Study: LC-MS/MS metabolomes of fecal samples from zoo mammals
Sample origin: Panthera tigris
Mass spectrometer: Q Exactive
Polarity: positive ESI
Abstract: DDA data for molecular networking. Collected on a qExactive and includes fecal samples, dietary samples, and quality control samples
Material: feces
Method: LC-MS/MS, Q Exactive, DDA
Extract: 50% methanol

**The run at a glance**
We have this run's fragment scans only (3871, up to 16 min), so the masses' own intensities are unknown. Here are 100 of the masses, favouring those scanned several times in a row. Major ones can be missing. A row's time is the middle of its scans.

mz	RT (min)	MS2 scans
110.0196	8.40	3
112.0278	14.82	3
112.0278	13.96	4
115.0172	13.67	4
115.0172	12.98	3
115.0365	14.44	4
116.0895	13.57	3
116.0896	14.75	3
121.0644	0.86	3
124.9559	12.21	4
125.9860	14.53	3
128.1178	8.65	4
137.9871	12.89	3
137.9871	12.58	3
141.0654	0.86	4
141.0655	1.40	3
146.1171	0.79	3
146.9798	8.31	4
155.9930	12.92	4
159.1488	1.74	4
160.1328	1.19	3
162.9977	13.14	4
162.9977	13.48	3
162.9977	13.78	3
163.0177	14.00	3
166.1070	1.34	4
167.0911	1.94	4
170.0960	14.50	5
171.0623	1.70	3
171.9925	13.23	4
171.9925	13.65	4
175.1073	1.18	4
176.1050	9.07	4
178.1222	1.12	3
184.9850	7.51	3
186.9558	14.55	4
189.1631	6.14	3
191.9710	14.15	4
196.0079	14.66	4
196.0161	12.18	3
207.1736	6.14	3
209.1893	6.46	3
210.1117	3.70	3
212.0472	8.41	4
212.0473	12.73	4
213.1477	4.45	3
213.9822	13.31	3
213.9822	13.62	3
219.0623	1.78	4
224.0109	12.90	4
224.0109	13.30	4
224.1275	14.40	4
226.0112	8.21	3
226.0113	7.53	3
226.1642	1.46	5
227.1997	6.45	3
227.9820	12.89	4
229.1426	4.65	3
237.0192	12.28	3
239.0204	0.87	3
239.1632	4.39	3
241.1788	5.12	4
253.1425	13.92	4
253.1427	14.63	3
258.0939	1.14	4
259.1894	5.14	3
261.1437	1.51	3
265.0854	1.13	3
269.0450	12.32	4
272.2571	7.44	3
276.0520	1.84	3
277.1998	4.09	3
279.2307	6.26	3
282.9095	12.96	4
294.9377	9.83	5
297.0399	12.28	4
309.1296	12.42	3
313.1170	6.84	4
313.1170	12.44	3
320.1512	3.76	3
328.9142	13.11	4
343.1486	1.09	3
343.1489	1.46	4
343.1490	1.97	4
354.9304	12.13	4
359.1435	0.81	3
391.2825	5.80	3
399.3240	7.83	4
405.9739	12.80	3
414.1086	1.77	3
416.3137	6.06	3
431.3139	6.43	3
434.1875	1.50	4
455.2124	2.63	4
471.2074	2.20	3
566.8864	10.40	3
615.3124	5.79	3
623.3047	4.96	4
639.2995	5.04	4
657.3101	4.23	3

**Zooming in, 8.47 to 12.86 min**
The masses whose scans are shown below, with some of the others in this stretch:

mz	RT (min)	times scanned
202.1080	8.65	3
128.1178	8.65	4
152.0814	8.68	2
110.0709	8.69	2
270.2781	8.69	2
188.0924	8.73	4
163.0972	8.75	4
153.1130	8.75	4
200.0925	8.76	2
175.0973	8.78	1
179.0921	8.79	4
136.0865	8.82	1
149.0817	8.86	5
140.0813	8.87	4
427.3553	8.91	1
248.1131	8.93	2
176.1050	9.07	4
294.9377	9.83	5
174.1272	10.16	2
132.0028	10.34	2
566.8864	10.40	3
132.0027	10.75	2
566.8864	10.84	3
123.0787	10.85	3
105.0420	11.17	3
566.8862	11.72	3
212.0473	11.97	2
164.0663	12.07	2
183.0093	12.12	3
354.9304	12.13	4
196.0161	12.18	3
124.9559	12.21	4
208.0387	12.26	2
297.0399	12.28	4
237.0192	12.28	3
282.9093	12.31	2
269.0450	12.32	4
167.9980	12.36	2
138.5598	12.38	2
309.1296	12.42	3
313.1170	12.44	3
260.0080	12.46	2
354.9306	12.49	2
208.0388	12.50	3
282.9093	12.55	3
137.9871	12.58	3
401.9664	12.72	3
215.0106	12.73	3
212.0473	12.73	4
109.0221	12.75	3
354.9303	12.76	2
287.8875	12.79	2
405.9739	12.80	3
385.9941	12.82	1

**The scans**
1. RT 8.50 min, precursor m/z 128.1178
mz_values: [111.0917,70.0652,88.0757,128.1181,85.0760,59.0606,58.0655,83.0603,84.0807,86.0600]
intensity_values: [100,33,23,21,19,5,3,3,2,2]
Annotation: Ion formula C6H14N3+; adduct and structure open. Confidence 1.00.
Peak formulas, by exact mass: 128.1181 C6H14N3+ (precursor) | 111.0917 C6H11N2+ | 85.0760 C4H9N2+ | 70.0652 C4H8N+ | 59.0606 C2H7N2+
Chance of each structure for C6H13N3 [M+H]+: 2-(2-methyl-4,5-dihydroimidazol-1-yl)ethanamine, CC1=NCCN1CCN: 10% | none of these: 90%

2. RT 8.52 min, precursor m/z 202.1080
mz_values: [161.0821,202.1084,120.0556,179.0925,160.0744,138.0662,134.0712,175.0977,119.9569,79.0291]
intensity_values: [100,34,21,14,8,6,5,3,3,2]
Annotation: Ion formula C10H12N5+; adduct and structure open. Confidence 0.99.
Peak formulas, by exact mass: 202.1084 C10H12N5+ (precursor) | 161.0821 C8H9N4+ | 134.0712 C7H8N3+ | 120.0556 C6H6N3+

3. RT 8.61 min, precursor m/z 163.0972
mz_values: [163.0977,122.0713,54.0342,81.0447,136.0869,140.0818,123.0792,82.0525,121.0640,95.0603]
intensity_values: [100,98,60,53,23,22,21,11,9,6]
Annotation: Ion formula C8H11N4+; adduct and structure open. Confidence 1.00.
Peak formulas, by exact mass: 163.0977 C8H11N4+ (precursor) | 136.0869 C7H10N3+ | 123.0792 C6H9N3+• | 122.0713 C6H8N3+ | 95.0603 C5H7N2+ | 81.0447 C4H5N2+ | 54.0342 C3H4N+

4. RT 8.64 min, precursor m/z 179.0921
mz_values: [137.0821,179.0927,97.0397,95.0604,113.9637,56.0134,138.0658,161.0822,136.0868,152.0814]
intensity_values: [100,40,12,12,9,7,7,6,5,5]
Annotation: Best ion formula, uncertain: C8H11N4O+. Confidence 0.80.
Peak formulas, by exact mass: 179.0927 C8H11N4O+ (precursor) | 161.0822 C8H9N4+ | 152.0814 C7H10N3O+ | 138.0658 C6H8N3O+ | 137.0821 C6H9N4+ | 136.0868 C7H10N3+ | 97.0397 C4H5N2O+ | 95.0604 C5H7N2+ | 56.0134 C2H2NO+

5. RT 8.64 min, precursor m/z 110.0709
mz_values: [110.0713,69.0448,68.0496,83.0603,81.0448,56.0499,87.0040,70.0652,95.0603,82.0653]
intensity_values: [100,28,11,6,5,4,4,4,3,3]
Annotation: Ion formula C5H8N3+; adduct and structure open. Confidence 1.00.
Peak formulas, by exact mass: 110.0713 C5H8N3+ (precursor) | 83.0603 C4H7N2+ | 81.0448 C4H5N2+ | 70.0652 C4H8N+ | 69.0448 C3H5N2+ | 68.0496 C4H6N+ | 56.0499 C3H6N+

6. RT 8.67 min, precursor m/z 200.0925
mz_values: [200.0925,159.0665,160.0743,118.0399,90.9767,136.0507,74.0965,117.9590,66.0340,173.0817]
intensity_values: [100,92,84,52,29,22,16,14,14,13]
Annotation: Ion formula C10H10N5+; adduct and structure open. Confidence 0.95.
Peak formulas, by exact mass: 200.0925 C10H10N5+ (precursor) | 173.0817 C9H9N4+ | 160.0743 C8H8N4+• | 159.0665 C8H7N4+ | 118.0399 C6H4N3+ | 66.0340 C4H4N+

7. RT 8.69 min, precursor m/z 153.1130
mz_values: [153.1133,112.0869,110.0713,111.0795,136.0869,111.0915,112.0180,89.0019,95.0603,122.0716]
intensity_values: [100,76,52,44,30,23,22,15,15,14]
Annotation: Ion formula C7H13N4+; adduct and structure open. Confidence 0.98.
Peak formulas, by exact mass: 153.1133 C7H13N4+ (precursor) | 136.0869 C7H10N3+ | 122.0716 C6H8N3+ | 112.0869 C5H10N3+ | 111.0915 C6H11N2+ | 110.0713 C5H8N3+ | 95.0603 C5H7N2+

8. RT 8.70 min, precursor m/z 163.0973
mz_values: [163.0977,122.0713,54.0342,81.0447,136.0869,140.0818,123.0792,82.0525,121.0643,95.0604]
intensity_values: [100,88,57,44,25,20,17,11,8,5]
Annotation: Ion formula C8H11N4+; adduct and structure open. Confidence 1.00.
Peak formulas, by exact mass: 163.0977 C8H11N4+ (precursor) | 136.0869 C7H10N3+ | 123.0792 C6H9N3+• | 122.0713 C6H8N3+ | 95.0604 C5H7N2+ | 81.0447 C4H5N2+ | 54.0342 C3H4N+

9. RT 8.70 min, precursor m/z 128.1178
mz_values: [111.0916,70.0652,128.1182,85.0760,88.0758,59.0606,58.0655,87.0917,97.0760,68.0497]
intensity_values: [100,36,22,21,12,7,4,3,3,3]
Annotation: Ion formula C6H14N3+; adduct and structure open. Confidence 1.00.
Peak formulas, by exact mass: 128.1182 C6H14N3+ (precursor) | 111.0916 C6H11N2+ | 85.0760 C4H9N2+ | 70.0652 C4H8N+ | 59.0606 C2H7N2+
Chance of each structure for C6H13N3 [M+H]+: 2-(2-methyl-4,5-dihydroimidazol-1-yl)ethanamine, CC1=NCCN1CCN: 23% | (2-methyl-1,4,5,6-tetrahydropyrimidin-6-yl)methanamine, CC1=NCCC(CN)N1: 12% | none of these: 65%

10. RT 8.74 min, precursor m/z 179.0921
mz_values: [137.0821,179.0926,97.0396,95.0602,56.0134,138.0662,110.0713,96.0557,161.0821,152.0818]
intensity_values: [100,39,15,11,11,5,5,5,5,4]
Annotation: Best ion formula, uncertain: C8H11N4O+. Confidence 0.80.
Peak formulas, by exact mass: 179.0926 C8H11N4O+ (precursor) | 161.0821 C8H9N4+ | 152.0818 C7H10N3O+ | 138.0662 C6H8N3O+ | 137.0821 C6H9N4+ | 110.0713 C5H8N3+ | 97.0396 C4H5N2O+ | 96.0557 C4H6N3+ | 95.0602 C5H7N2+ | 56.0134 C2H2NO+

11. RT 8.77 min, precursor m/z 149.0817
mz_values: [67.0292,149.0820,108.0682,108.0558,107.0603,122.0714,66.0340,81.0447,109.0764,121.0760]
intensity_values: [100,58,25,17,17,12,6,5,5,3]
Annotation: Ion formula C7H9N4+; adduct and structure open. Confidence 1.00.
Peak formulas, by exact mass: 149.0820 C7H9N4+ (precursor) | 122.0714 C6H8N3+ | 109.0764 C6H9N2+ | 108.0682 C6H8N2+• | 108.0558 C5H6N3+ | 107.0603 C6H7N2+ | 81.0447 C4H5N2+ | 67.0292 C3H3N2+ | 66.0340 C4H4N+

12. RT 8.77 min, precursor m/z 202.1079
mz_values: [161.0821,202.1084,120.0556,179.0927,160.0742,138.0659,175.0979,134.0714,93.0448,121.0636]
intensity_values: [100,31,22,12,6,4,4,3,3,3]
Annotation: Ion formula C10H12N5+; adduct and structure open. Confidence 0.99.
Peak formulas, by exact mass: 202.1084 C10H12N5+ (precursor) | 161.0821 C8H9N4+ | 120.0556 C6H6N3+

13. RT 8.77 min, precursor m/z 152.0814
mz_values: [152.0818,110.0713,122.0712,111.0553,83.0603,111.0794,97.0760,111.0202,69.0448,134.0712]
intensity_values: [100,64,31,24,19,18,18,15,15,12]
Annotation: Ion formula C7H10N3O+; adduct and structure open. Confidence 0.94.
Peak formulas, by exact mass: 152.0818 C7H10N3O+ (precursor) | 134.0712 C7H8N3+ | 122.0712 C6H8N3+ | 111.0553 C5H7N2O+ | 110.0713 C5H8N3+ | 97.0760 C5H9N2+ | 83.0603 C4H7N2+ | 69.0448 C3H5N2+

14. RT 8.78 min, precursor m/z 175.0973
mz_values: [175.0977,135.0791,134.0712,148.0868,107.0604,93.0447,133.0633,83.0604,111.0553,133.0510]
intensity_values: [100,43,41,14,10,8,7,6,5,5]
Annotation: Ion formula C9H11N4+; adduct and structure open. Confidence 0.97.
Peak formulas, by exact mass: 175.0977 C9H11N4+ (precursor) | 148.0868 C8H10N3+ | 135.0791 C7H9N3+• | 134.0712 C7H8N3+ | 133.0633 C7H7N3+• | 133.0510 C6H5N4+ | 107.0604 C6H7N2+ | 93.0447 C5H5N2+ | 83.0604 C4H7N2+

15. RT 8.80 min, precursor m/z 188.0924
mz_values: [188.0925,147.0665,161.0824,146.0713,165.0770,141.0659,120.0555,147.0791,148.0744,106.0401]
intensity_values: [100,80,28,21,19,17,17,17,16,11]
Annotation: Ion formula C9H10N5+; adduct and structure open. Confidence 0.99.
Peak formulas, by exact mass: 188.0925 C9H10N5+ (precursor) | 161.0824 C8H9N4+ | 148.0744 C7H8N4+• | 147.0791 C8H9N3+• | 147.0665 C7H7N4+ | 146.0713 C8H8N3+ | 120.0555 C6H6N3+ | 106.0401 C5H4N3+

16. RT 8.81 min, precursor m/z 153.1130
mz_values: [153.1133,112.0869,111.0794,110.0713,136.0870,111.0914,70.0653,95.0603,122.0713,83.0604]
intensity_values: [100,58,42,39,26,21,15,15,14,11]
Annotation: Ion formula C7H13N4+; adduct and structure open. Confidence 0.98.
Peak formulas, by exact mass: 153.1133 C7H13N4+ (precursor) | 136.0870 C7H10N3+ | 122.0713 C6H8N3+ | 112.0869 C5H10N3+ | 111.0914 C6H11N2+ | 110.0713 C5H8N3+ | 95.0603 C5H7N2+ | 83.0604 C4H7N2+ | 70.0653 C4H8N+

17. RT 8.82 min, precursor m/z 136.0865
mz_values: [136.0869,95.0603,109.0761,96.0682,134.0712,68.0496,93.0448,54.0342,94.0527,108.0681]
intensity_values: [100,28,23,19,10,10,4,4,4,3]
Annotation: Ion formula C7H10N3+; adduct and structure open. Confidence 1.00.
Peak formulas, by exact mass: 136.0869 C7H10N3+ (precursor) | 109.0761 C6H9N2+ | 108.0681 C6H8N2+• | 95.0603 C5H7N2+ | 94.0527 C5H6N2+• | 93.0448 C5H5N2+ | 68.0496 C4H6N+ | 54.0342 C3H4N+

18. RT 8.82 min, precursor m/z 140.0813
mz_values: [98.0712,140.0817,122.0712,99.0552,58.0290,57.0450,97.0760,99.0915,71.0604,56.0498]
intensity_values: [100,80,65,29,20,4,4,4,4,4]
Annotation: Ion formula C6H10N3O+; adduct and structure open. Confidence 0.99.
Peak formulas, by exact mass: 140.0817 C6H10N3O+ (precursor) | 122.0712 C6H8N3+ | 99.0552 C4H7N2O+ | 98.0712 C4H8N3+ | 97.0760 C5H9N2+ | 58.0290 C2H4NO+ | 57.0450 C2H5N2+

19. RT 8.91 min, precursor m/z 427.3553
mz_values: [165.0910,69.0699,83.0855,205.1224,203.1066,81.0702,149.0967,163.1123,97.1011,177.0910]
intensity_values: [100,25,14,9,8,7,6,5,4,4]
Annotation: Ion C29H47O2+, likely [M+H]+ of C29H46O2; structure open. Confidence 0.85. Class: Prenol lipids.
Peak formulas, by exact mass: 205.1224 C13H17O2+ | 203.1066 C13H15O2+ | 177.0910 C11H13O2+ | 165.0910 C10H13O2+ | 163.1123 C11H15O+ | 149.0967 C10H13O+ | 97.1011 C7H13+ | 83.0855 C6H11+ | 81.0702 C6H9+ | 69.0699 C5H9+
Chance of each structure for C29H46O2 [M+H]+: CC(C)=CCCC(C)=CCCC(C)CCCC1(C)CCc2c(C)c(O)c(C)c(C)c2O1: 49% | none of these: 51%

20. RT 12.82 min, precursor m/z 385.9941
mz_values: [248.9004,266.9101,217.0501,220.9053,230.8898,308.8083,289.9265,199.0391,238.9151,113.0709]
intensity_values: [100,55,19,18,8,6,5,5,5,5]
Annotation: Likely inorganic or metal-containing ion. Confidence 0.80.

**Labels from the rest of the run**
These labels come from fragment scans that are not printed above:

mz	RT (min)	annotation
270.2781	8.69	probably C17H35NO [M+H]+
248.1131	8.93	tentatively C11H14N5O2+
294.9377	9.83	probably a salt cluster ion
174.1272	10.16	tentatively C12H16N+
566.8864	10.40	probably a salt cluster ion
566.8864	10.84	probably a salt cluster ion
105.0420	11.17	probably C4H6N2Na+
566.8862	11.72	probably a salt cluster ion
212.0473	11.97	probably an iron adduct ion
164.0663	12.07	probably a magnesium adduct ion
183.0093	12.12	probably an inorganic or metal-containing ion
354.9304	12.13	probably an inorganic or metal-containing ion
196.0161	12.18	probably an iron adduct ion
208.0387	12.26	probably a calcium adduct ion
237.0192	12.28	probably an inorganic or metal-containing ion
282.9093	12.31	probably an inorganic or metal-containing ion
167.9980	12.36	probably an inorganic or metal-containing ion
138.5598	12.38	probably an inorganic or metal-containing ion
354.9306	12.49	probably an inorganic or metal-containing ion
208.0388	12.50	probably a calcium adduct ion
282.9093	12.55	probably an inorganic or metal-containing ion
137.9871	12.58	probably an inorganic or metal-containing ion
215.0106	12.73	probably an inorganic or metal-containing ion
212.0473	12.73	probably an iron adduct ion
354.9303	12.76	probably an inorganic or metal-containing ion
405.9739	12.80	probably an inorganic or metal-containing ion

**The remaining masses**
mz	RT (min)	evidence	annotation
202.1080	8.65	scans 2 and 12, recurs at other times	C10H12N5+ (perhaps background, or a peak's tail)
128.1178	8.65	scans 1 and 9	C6H14N3+
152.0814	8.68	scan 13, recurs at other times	C7H10N3O+ (perhaps background, or a peak's tail)
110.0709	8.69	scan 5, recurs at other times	C5H8N3+ (perhaps background, or a peak's tail)
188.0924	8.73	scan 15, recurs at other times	C9H10N5+ (perhaps background, or a peak's tail)
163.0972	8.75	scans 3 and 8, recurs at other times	C8H11N4+ (perhaps background, or a peak's tail)
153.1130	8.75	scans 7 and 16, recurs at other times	C7H13N4+ (perhaps background, or a peak's tail)
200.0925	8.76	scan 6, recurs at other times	C10H10N5+ (perhaps background, or a peak's tail)
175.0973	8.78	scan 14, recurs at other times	C9H11N4+ (perhaps background, or a peak's tail)
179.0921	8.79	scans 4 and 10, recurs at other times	tentatively C8H11N4O+ (perhaps background, or a peak's tail)
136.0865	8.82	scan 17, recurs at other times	C7H10N3+ (perhaps background, or a peak's tail)
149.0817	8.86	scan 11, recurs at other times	C7H9N4+ (perhaps background, or a peak's tail)
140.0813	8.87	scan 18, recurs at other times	C6H10N3O+ (perhaps background, or a peak's tail)
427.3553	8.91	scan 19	probably C29H46O2 [M+H]+
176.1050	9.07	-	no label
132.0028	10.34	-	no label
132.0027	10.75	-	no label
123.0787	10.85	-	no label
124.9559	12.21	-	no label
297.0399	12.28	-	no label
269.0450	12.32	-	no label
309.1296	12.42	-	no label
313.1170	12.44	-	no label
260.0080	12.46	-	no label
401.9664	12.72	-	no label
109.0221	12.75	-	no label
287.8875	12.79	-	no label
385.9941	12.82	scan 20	probably an inorganic or metal-containing ion